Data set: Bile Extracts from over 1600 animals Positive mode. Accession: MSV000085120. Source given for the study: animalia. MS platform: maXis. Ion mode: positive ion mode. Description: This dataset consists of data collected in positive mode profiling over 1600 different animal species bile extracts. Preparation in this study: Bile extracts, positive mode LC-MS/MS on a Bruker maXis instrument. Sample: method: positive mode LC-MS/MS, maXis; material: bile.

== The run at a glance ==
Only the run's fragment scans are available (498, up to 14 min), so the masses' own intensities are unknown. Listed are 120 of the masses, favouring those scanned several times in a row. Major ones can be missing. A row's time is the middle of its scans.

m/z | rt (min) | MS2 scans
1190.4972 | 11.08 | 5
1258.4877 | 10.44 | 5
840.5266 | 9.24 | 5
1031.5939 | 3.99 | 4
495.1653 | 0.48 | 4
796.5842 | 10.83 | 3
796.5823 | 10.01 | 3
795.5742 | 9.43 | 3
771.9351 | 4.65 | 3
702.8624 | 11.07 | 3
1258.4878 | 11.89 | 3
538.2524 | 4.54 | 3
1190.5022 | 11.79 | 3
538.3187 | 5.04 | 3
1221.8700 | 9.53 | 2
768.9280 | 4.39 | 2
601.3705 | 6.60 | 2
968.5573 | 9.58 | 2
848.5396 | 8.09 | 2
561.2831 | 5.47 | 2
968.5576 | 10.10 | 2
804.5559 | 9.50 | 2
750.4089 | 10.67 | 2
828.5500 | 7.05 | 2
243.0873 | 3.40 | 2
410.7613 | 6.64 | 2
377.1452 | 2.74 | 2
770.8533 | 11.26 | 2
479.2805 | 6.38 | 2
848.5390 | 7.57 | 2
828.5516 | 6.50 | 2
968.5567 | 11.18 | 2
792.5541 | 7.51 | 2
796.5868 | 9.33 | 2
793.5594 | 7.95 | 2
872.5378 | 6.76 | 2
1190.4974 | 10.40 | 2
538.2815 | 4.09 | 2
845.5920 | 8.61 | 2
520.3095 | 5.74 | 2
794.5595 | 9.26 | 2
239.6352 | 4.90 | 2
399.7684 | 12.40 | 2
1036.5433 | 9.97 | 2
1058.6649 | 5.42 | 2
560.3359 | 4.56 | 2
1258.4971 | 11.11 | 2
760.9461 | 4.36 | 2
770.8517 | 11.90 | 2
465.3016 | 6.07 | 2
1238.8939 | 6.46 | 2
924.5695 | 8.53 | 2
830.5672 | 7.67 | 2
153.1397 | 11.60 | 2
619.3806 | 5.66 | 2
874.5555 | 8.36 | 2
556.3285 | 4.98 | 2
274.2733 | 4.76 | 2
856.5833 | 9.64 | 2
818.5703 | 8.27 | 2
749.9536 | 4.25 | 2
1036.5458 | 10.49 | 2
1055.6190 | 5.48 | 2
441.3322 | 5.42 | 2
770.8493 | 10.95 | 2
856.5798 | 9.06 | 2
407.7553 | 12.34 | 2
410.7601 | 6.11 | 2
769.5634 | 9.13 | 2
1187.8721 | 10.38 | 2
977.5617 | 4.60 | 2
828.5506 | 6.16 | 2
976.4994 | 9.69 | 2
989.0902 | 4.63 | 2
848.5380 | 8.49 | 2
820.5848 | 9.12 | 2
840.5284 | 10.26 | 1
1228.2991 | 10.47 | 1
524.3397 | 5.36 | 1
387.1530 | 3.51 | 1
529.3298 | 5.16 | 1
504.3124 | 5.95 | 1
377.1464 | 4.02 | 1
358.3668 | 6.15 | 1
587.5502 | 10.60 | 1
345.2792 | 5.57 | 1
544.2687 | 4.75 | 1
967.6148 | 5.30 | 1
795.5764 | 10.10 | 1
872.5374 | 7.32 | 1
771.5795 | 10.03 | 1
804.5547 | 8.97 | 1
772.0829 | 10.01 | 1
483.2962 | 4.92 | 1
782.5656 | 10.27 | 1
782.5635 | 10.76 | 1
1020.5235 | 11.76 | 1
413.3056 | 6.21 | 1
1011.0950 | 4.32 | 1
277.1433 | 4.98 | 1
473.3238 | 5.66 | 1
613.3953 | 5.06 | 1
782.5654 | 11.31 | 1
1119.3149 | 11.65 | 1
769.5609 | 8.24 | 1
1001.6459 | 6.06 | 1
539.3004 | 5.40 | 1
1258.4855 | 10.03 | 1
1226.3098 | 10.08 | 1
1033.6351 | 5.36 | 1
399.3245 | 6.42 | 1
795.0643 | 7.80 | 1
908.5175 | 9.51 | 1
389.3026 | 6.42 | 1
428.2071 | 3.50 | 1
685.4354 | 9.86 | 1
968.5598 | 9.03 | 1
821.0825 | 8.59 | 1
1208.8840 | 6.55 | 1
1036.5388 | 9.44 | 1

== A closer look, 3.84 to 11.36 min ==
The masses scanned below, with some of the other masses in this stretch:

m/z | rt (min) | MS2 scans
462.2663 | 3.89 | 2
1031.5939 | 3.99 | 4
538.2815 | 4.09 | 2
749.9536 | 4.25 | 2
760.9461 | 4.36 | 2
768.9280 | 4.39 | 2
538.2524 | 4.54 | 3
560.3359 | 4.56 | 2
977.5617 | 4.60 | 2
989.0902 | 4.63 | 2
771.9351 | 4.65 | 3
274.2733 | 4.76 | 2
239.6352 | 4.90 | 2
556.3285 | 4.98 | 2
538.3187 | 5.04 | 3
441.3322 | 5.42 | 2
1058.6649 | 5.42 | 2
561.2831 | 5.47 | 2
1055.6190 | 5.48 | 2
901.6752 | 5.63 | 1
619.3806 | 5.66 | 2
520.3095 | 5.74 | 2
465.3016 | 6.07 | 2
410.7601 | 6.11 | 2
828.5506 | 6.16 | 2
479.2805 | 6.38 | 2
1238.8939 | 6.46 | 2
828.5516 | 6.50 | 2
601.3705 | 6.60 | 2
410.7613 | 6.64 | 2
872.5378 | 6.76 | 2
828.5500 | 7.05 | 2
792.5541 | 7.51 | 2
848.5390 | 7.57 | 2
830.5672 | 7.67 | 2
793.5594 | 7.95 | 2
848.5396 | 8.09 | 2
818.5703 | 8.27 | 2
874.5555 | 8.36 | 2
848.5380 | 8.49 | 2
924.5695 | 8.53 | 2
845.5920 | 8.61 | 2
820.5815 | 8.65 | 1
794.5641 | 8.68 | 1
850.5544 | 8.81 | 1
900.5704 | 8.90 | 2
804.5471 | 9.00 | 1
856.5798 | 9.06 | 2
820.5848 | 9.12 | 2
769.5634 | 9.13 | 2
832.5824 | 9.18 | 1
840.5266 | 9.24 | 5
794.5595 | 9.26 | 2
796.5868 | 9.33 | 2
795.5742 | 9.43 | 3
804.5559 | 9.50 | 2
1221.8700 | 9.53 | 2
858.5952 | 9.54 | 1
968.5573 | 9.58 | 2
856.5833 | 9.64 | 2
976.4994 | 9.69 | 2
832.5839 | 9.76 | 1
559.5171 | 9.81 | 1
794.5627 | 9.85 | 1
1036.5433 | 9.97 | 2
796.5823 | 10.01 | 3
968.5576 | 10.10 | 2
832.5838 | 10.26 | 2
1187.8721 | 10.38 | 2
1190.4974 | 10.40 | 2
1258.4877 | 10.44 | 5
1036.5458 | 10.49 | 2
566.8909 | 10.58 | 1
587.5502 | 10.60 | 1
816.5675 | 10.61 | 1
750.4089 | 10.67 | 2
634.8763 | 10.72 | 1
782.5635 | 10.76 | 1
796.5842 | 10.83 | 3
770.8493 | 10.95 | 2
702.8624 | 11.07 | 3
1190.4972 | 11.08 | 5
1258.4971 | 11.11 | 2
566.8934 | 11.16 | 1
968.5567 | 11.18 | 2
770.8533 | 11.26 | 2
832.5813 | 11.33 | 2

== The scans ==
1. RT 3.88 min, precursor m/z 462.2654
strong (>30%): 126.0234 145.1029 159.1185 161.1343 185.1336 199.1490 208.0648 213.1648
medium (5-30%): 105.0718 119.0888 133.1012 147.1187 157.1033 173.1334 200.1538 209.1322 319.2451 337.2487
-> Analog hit: Taurodeoxycholic acid | CC(CCC(=O)NCCS(=O)(=O)O)C1CCC2C3CCC4CC(O)CCC4(C)C3CC(O)C12C | [M+H-2H2O]+ | delta -2.0157 | -H2. That gives C26H40NO4S+. The formula is firmer than the structure.
Peaks:
m/z 105.0718 C5H13S+
m/z 119.0888 C6H15S+
m/z 126.0234 C2H8NO3S+
m/z 133.1012 C10H13+
m/z 145.1029 C8H17S+
m/z 147.1187 C8H19S+
m/z 157.1033 C9H17S+
m/z 159.1185 C9H19S+
m/z 161.1343 C9H21S+
m/z 173.1334 C13H17+
m/z 208.0648 C7H14NO4S+
m/z 209.1322 C16H17+
m/z 337.2487 C24H33O+

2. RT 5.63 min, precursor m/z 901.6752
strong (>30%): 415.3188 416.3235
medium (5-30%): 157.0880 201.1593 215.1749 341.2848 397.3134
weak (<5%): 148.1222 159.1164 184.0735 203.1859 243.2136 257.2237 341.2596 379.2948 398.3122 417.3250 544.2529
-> Ion formula probably C54H93O10+. Estimated probability 0.77. Likely class: Steroids and steroid derivatives.
Peaks:
m/z 159.1164 C12H15+
m/z 257.2237 C19H29+
m/z 341.2848 C24H37O+
m/z 397.3134 C27H41O2+
m/z 415.3188 C27H43O3+
Chance of each structure for C27H46O5 [2M+H]+:
3alpha,7alpha,24-trihydroxy-5beta-cholestan-26-oic acid, CC(CCC(O)C(C)C(=O)O)C1CCC2C3C(O)CC4CC(O)CCC4(C)C3CCC12C: 0.21
CC(CCC(O)C(C)C(=O)O)C1CCC2C3CC(O)C4CC(O)CCC4(C)C3CCC12C: 0.06
3alpha,12alpha,24R-Trihydroxy-5beta-cholestan-26-oic acid, CC(CCC(O)C(C)C(=O)O)C1CCC2C3CCC4CC(O)CCC4(C)C3CC(O)C12C: 0.06
something else: 0.67

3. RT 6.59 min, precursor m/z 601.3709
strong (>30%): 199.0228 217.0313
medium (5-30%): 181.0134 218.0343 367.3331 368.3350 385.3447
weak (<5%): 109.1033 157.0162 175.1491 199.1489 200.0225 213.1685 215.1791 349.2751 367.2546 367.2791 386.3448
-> Likely formula C33H54O8 ([M+Na]+, ion C33H54NaO8+). Estimated probability 0.90. Likely class: Steroids and steroid derivatives.
Peaks:
m/z 181.0134 C8H5O5+
m/z 217.0313 C6H10NaO7+

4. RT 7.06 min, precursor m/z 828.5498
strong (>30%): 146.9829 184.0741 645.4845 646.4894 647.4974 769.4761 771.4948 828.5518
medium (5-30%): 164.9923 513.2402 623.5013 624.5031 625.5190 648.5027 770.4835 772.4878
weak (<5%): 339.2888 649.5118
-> Ion formula C46H80NNaO8P+; adduct and structure open. Estimated probability 0.98. Likely class: Glycerophospholipids.
Peaks:
m/z 164.9923 C2H7NaO5P+
m/z 769.4761 C43H71NaO8P+ loss of C3H9N
m/z 771.4948 C43H73NaO8P+ loss of C3H7N
m/z 772.4878 C42H72NNaO8P+ loss of C4H8
m/z 828.5518 precursor

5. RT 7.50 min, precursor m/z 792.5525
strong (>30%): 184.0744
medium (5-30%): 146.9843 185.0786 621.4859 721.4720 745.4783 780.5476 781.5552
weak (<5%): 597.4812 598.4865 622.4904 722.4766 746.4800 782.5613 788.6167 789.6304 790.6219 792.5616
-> Ion formula probably C45H79NO8P+.
Peaks:
m/z 721.4720 C41H70O8P+ loss of C4H9N
m/z 792.5616 precursor

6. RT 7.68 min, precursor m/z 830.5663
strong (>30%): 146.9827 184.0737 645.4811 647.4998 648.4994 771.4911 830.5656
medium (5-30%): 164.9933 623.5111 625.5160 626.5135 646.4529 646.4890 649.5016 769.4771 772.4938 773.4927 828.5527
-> [M+Na]+ of PC 38:5, C46H82NO8P. Estimated probability 0.92.
Peaks:
m/z 771.4911 C43H73NaO8P+ loss of C3H9N
m/z 830.5656 precursor

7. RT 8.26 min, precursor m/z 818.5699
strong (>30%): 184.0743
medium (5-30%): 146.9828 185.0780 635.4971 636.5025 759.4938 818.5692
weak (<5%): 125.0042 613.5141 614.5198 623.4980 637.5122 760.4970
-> Ion formula C45H82NNaO8P+; adduct and structure open. Estimated probability 0.94. Likely class: Glycerophospholipids.
Peaks:
m/z 759.4938 C42H73NaO8P+ loss of C3H9N
m/z 818.5692 precursor

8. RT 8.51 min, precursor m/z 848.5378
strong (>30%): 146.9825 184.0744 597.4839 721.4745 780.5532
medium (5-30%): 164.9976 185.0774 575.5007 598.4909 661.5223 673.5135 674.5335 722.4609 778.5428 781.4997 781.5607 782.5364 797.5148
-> Ion formula probably C45H80NNaO10P+. Another ion of the same compound would help confirm this. Estimated probability 0.88.

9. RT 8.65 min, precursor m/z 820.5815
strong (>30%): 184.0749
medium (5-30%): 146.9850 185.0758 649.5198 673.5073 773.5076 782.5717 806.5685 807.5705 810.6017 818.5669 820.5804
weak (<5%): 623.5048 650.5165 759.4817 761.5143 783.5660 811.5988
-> Ion formula probably C47H83NO8P+.
Peaks:
m/z 761.5143 C44H74O8P+ loss of C3H9N
m/z 782.5717 C44H81NO8P+ loss of C3H2
m/z 806.5685 C46H81NO8P+ loss of CH2
m/z 820.5804 precursor

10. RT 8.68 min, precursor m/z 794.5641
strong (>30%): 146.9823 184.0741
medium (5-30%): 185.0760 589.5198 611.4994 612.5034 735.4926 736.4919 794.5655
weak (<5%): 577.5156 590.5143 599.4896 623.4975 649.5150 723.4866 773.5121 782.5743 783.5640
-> Likely formula C45H80NO8P ([M+H]+, ion C45H81NO8P+). Estimated probability 0.87. Likely class: Glycerophospholipids. A better scan would help confirm this.
Peaks:
m/z 589.5198 C38H69O4+
m/z 735.4926 C42H72O8P+ loss of C3H9N
m/z 736.4919 C41H71NO8P+ loss of C4H10
m/z 794.5655 precursor

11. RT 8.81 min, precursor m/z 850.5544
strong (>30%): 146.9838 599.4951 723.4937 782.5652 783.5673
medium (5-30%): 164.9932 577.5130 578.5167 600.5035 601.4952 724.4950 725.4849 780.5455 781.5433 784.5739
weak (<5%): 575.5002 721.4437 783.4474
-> Ion formula probably C45H82NNaO10P+. Another ion of the same compound would help confirm this. Estimated probability 0.61.
Peaks:
m/z 721.4437 C38H67NaO9P+

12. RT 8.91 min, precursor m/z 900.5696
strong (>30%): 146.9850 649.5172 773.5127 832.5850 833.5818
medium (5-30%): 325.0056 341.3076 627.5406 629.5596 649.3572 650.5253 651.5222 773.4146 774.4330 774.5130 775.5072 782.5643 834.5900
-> Ion formula probably C49H84NNaO10P+. Another ion of the same compound would help confirm this. Estimated probability 0.69.
Peaks:
m/z 774.4330 C40H66NNaO10P+

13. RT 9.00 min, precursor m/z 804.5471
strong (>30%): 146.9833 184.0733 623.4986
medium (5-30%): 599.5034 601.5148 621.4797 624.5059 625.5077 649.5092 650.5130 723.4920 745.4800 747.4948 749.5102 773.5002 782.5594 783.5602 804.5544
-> Probably PC 38:7, C46H78NO8P, as [M+H]+. A better scan would help confirm this. Estimated probability 0.74.
Peaks:
m/z 599.5034 C39H67O4+
m/z 723.4920 C41H72O8P+ loss of C5H7N
m/z 745.4800 C43H70O8P+ loss of C3H9N
m/z 747.4948 C43H72O8P+ loss of C3H7N
m/z 749.5102 C43H74O8P+ loss of C3H5N
m/z 804.5544 precursor

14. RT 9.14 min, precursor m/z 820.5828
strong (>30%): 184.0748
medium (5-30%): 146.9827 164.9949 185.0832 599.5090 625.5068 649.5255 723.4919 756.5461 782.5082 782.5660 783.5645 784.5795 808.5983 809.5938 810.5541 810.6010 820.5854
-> Likely formula C47H82NO8P ([M+H]+, ion C47H83NO8P+). Estimated probability 0.76. Likely class: Glycerophospholipids.
Peaks:
m/z 164.9949 C4H6O5P+
m/z 723.4919 C41H72O8P+ loss of C6H11N
m/z 782.5660 C44H81NO8P+ loss of C3H2
m/z 820.5854 precursor

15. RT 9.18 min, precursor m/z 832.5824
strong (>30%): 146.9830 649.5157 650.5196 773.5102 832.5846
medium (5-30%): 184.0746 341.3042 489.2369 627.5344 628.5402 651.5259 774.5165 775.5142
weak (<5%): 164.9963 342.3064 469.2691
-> Ion formula probably C46H84NNaO8P+. Estimated probability 0.61. Likely class: Glycerophospholipids.
Peaks:
m/z 341.3042 C21H41O3+
m/z 489.2369 C25H39NaO6P+
m/z 773.5102 C43H75NaO8P+ loss of C3H9N
m/z 832.5846 precursor

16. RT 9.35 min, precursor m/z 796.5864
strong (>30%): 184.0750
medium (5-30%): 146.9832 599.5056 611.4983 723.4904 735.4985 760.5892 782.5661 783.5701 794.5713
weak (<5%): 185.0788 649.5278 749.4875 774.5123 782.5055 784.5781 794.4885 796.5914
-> Ion formula probably C45H83NO8P+.
Peaks:
m/z 599.5056 C39H67O4+
m/z 723.4904 C41H72O8P+ loss of C4H11N
m/z 782.5661 C44H81NO8P+ loss of CH2
m/z 796.5914 precursor

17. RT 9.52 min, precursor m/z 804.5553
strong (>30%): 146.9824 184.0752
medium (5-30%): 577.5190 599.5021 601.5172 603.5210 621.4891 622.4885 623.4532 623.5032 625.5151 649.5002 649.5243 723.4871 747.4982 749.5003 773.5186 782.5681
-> Probably PC 38:7, C46H78NO8P, as [M+H]+. Estimated probability 0.76.
Peaks:
m/z 184.0752 C12H10NO+
m/z 577.5190 C37H69O4+
m/z 599.5021 C39H67O4+
m/z 601.5172 C39H69O4+
m/z 723.4871 C41H72O8P+ loss of C5H7N
m/z 747.4982 C43H72O8P+ loss of C3H7N
m/z 773.5186 C45H74O8P+ loss of CH5N

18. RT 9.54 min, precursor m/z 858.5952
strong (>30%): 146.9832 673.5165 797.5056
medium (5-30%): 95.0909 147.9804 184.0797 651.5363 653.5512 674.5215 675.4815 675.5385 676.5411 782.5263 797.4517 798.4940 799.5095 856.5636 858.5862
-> A weak lead: PC 40:5, C48H86NO8P, [M+Na]+. A better scan would help confirm this. Estimated probability 0.68.
Peaks:
m/z 147.9804 C3H3NO4P+

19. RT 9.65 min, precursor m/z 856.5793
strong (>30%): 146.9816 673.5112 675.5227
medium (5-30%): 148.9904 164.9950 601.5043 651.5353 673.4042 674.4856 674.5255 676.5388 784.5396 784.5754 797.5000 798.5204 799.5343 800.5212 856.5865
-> Probably PC 40:6, C48H84NO8P, as [M+Na]+. Estimated probability 0.76.
Peaks:
m/z 797.5000 C45H75NaO8P+ loss of C3H9N
m/z 800.5212 C44H76NNaO8P+ loss of C4H8
m/z 856.5865 precursor

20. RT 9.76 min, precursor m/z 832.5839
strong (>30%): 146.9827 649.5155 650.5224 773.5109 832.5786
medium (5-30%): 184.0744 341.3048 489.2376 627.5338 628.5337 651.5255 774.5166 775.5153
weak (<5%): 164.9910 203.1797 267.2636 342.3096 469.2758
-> Ion formula probably C46H84NNaO8P+. Estimated probability 0.61. Likely class: Glycerophospholipids.
Peaks:
m/z 341.3048 C21H41O3+
m/z 489.2376 C25H39NaO6P+
m/z 773.5109 C43H75NaO8P+ loss of C3H9N

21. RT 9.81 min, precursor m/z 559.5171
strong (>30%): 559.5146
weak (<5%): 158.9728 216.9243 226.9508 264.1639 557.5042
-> Likely inorganic or metal-containing ion. A better scan would help confirm this. Estimated probability 0.76.

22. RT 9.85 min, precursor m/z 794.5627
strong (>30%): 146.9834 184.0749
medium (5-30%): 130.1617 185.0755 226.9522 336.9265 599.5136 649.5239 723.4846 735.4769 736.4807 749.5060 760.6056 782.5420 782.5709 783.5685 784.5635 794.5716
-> Ion formula probably C45H81NO8P+. Estimated probability 0.59.
Peaks:
m/z 749.5060 C43H74O8P+ loss of C2H7N
m/z 794.5716 precursor

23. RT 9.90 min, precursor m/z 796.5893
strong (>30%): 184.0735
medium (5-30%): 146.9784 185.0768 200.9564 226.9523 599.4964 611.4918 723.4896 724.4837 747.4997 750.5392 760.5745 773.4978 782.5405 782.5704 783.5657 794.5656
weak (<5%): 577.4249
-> Ion formula probably C45H83NO8P+.
Peaks:
m/z 577.4249 C31H62O7P+
m/z 723.4896 C41H72O8P+ loss of C4H11N
m/z 724.4837 C40H71NO8P+ loss of C5H12
m/z 750.5392 C43H77NO7P+ loss of C2H6O
m/z 782.5704 C44H81NO8P+ loss of CH2

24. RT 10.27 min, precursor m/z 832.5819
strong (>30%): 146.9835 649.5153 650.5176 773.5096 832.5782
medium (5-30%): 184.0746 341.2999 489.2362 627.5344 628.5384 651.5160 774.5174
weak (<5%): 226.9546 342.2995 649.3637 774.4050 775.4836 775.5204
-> Ion formula probably C46H84NNaO8P+. Estimated probability 0.77. Likely class: Glycerophospholipids.
Peaks:
m/z 342.2995 C20H40NO3+
m/z 489.2362 C25H39NaO6P+
m/z 773.5096 C43H75NaO8P+ loss of C3H9N
m/z 832.5782 precursor

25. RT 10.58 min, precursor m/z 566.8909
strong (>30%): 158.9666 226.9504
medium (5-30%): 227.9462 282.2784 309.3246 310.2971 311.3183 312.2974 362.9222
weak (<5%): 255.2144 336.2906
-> Likely salt cluster ion. Estimated probability 0.53.

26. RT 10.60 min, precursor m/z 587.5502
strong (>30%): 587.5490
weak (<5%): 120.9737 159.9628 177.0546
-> Likely inorganic or metal-containing ion. A better scan would help confirm this. Estimated probability 0.78.

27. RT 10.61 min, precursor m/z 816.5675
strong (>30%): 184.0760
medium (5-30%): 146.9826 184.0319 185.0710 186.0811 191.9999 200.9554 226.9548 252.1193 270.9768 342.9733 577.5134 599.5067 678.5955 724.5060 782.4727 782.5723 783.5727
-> Probably PC 36:3;O2, C44H82NO10P, as [M+H]+. Estimated probability 0.76.
Peaks:
m/z 184.0760 C12H10NO+
m/z 599.5067 C39H67O4+

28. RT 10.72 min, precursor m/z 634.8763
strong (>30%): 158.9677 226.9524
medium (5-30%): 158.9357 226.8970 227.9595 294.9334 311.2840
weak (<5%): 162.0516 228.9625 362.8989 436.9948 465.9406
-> Likely salt cluster ion. Estimated probability 0.80.

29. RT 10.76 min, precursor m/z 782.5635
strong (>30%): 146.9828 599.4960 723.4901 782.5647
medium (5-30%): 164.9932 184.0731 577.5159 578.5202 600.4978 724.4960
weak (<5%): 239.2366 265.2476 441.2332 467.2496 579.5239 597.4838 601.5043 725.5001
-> Ion formula C42H82NNaO8P+; adduct and structure open. Estimated probability 1.00. Likely class: Glycerophospholipids.
Peaks:
m/z 467.2496 C23H41NaO6P+
m/z 723.4901 C39H73NaO8P+ loss of C3H9N
m/z 782.5647 precursor

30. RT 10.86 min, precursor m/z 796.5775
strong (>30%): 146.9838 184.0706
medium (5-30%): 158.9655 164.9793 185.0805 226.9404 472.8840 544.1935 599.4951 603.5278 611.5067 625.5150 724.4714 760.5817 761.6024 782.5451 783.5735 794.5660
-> Ion formula probably C45H83NO8P+.
Peaks:
m/z 185.0805 C9H13O4+

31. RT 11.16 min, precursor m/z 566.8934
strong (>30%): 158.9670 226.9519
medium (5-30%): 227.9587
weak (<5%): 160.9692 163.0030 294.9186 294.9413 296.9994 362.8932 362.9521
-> Likely salt cluster ion. Estimated probability 0.80.

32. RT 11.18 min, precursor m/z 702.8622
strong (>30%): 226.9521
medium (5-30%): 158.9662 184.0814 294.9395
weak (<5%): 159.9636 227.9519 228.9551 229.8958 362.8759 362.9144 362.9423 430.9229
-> Likely salt cluster ion. A better scan would help confirm this. Estimated probability 0.67.

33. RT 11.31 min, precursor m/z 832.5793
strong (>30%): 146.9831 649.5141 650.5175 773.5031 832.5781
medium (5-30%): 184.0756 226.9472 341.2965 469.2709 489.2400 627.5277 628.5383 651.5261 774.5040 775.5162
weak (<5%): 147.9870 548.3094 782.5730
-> Ion formula probably C46H84NNaO8P+. Estimated probability 0.61. Likely class: Glycerophospholipids.
Peaks:
m/z 184.0756 C12H10NO+
m/z 773.5031 C43H75NaO8P+ loss of C3H9N
m/z 775.5162 C43H77NaO8P+ loss of C3H7N
m/z 832.5781 precursor

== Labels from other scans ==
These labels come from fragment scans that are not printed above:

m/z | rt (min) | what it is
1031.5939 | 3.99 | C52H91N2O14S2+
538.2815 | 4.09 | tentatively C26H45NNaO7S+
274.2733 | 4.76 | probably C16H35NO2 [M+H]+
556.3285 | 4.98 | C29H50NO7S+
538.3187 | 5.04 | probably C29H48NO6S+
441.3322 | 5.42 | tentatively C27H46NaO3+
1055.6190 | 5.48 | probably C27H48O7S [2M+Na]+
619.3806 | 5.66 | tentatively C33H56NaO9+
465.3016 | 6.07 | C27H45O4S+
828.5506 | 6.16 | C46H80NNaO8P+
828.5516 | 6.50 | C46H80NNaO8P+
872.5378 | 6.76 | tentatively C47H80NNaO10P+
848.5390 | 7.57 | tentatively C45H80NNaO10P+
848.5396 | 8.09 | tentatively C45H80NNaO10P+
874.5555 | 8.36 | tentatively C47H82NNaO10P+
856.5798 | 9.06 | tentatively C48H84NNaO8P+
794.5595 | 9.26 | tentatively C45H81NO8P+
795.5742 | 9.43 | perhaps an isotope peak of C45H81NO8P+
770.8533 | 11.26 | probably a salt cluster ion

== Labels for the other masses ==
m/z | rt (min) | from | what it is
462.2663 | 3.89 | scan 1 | C26H40NO4S+
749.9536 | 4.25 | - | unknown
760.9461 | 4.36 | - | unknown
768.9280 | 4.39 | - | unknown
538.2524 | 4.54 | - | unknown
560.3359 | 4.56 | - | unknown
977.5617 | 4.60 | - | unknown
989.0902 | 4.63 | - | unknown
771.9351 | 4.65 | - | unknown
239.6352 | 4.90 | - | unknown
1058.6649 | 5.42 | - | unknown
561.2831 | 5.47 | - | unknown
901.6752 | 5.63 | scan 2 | tentatively C54H93O10+
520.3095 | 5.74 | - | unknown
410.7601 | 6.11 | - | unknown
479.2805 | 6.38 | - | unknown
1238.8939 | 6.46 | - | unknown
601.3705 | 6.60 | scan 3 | probably C33H54O8 [M+Na]+
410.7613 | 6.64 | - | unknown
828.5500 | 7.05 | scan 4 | C46H80NNaO8P+
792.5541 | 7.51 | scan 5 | tentatively C45H79NO8P+
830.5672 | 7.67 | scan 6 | PC 38:5, C46H82NO8P [M+Na]+
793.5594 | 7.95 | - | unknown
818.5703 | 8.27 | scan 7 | C45H82NNaO8P+
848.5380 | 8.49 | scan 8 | tentatively C45H80NNaO10P+
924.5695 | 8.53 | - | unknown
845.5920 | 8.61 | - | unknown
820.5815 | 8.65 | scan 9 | tentatively C47H83NO8P+
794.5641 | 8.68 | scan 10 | probably C45H80NO8P [M+H]+
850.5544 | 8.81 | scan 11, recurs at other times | tentatively C45H82NNaO10P+ (perhaps background, or a peak's tail)
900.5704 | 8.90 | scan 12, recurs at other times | tentatively C49H84NNaO10P+ (perhaps background, or a peak's tail)
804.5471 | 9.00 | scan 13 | likely PC 38:7, C46H78NO8P [M+H]+
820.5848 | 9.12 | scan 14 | probably C47H82NO8P [M+H]+
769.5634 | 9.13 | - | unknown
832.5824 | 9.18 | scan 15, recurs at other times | tentatively C46H84NNaO8P+ (perhaps background, or a peak's tail)
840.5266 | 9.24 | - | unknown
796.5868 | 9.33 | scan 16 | tentatively C45H83NO8P+
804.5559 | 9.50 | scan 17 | likely PC 38:7, C46H78NO8P [M+H]+
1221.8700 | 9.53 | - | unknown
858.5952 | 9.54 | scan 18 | tentatively PC 40:5, C48H86NO8P [M+Na]+
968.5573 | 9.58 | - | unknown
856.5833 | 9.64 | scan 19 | likely PC 40:6, C48H84NO8P [M+Na]+
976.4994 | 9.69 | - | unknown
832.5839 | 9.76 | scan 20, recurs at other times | tentatively C46H84NNaO8P+ (perhaps background, or a peak's tail)
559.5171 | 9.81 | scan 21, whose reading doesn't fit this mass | unknown
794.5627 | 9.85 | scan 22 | tentatively C45H81NO8P+
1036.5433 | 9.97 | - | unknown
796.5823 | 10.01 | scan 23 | tentatively C45H83NO8P+
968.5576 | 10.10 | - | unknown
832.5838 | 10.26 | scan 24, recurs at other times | tentatively C46H84NNaO8P+ (perhaps background, or a peak's tail)
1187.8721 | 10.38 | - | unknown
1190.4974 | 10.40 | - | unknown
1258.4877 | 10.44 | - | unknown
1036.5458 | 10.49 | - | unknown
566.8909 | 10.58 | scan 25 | probably a salt cluster ion
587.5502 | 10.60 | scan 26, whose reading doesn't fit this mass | unknown
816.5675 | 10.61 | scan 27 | likely PC 36:3;O2, C44H82NO10P [M+H]+
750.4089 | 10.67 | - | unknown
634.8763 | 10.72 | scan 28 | probably a salt cluster ion
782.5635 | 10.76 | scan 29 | C42H82NNaO8P+
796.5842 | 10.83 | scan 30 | tentatively C45H83NO8P+
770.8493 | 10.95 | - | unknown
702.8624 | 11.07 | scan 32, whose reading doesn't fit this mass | unknown
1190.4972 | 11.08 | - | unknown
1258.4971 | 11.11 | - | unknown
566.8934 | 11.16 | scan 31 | probably a salt cluster ion
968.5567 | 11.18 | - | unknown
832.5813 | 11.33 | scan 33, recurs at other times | tentatively C46H84NNaO8P+ (perhaps background, or a peak's tail)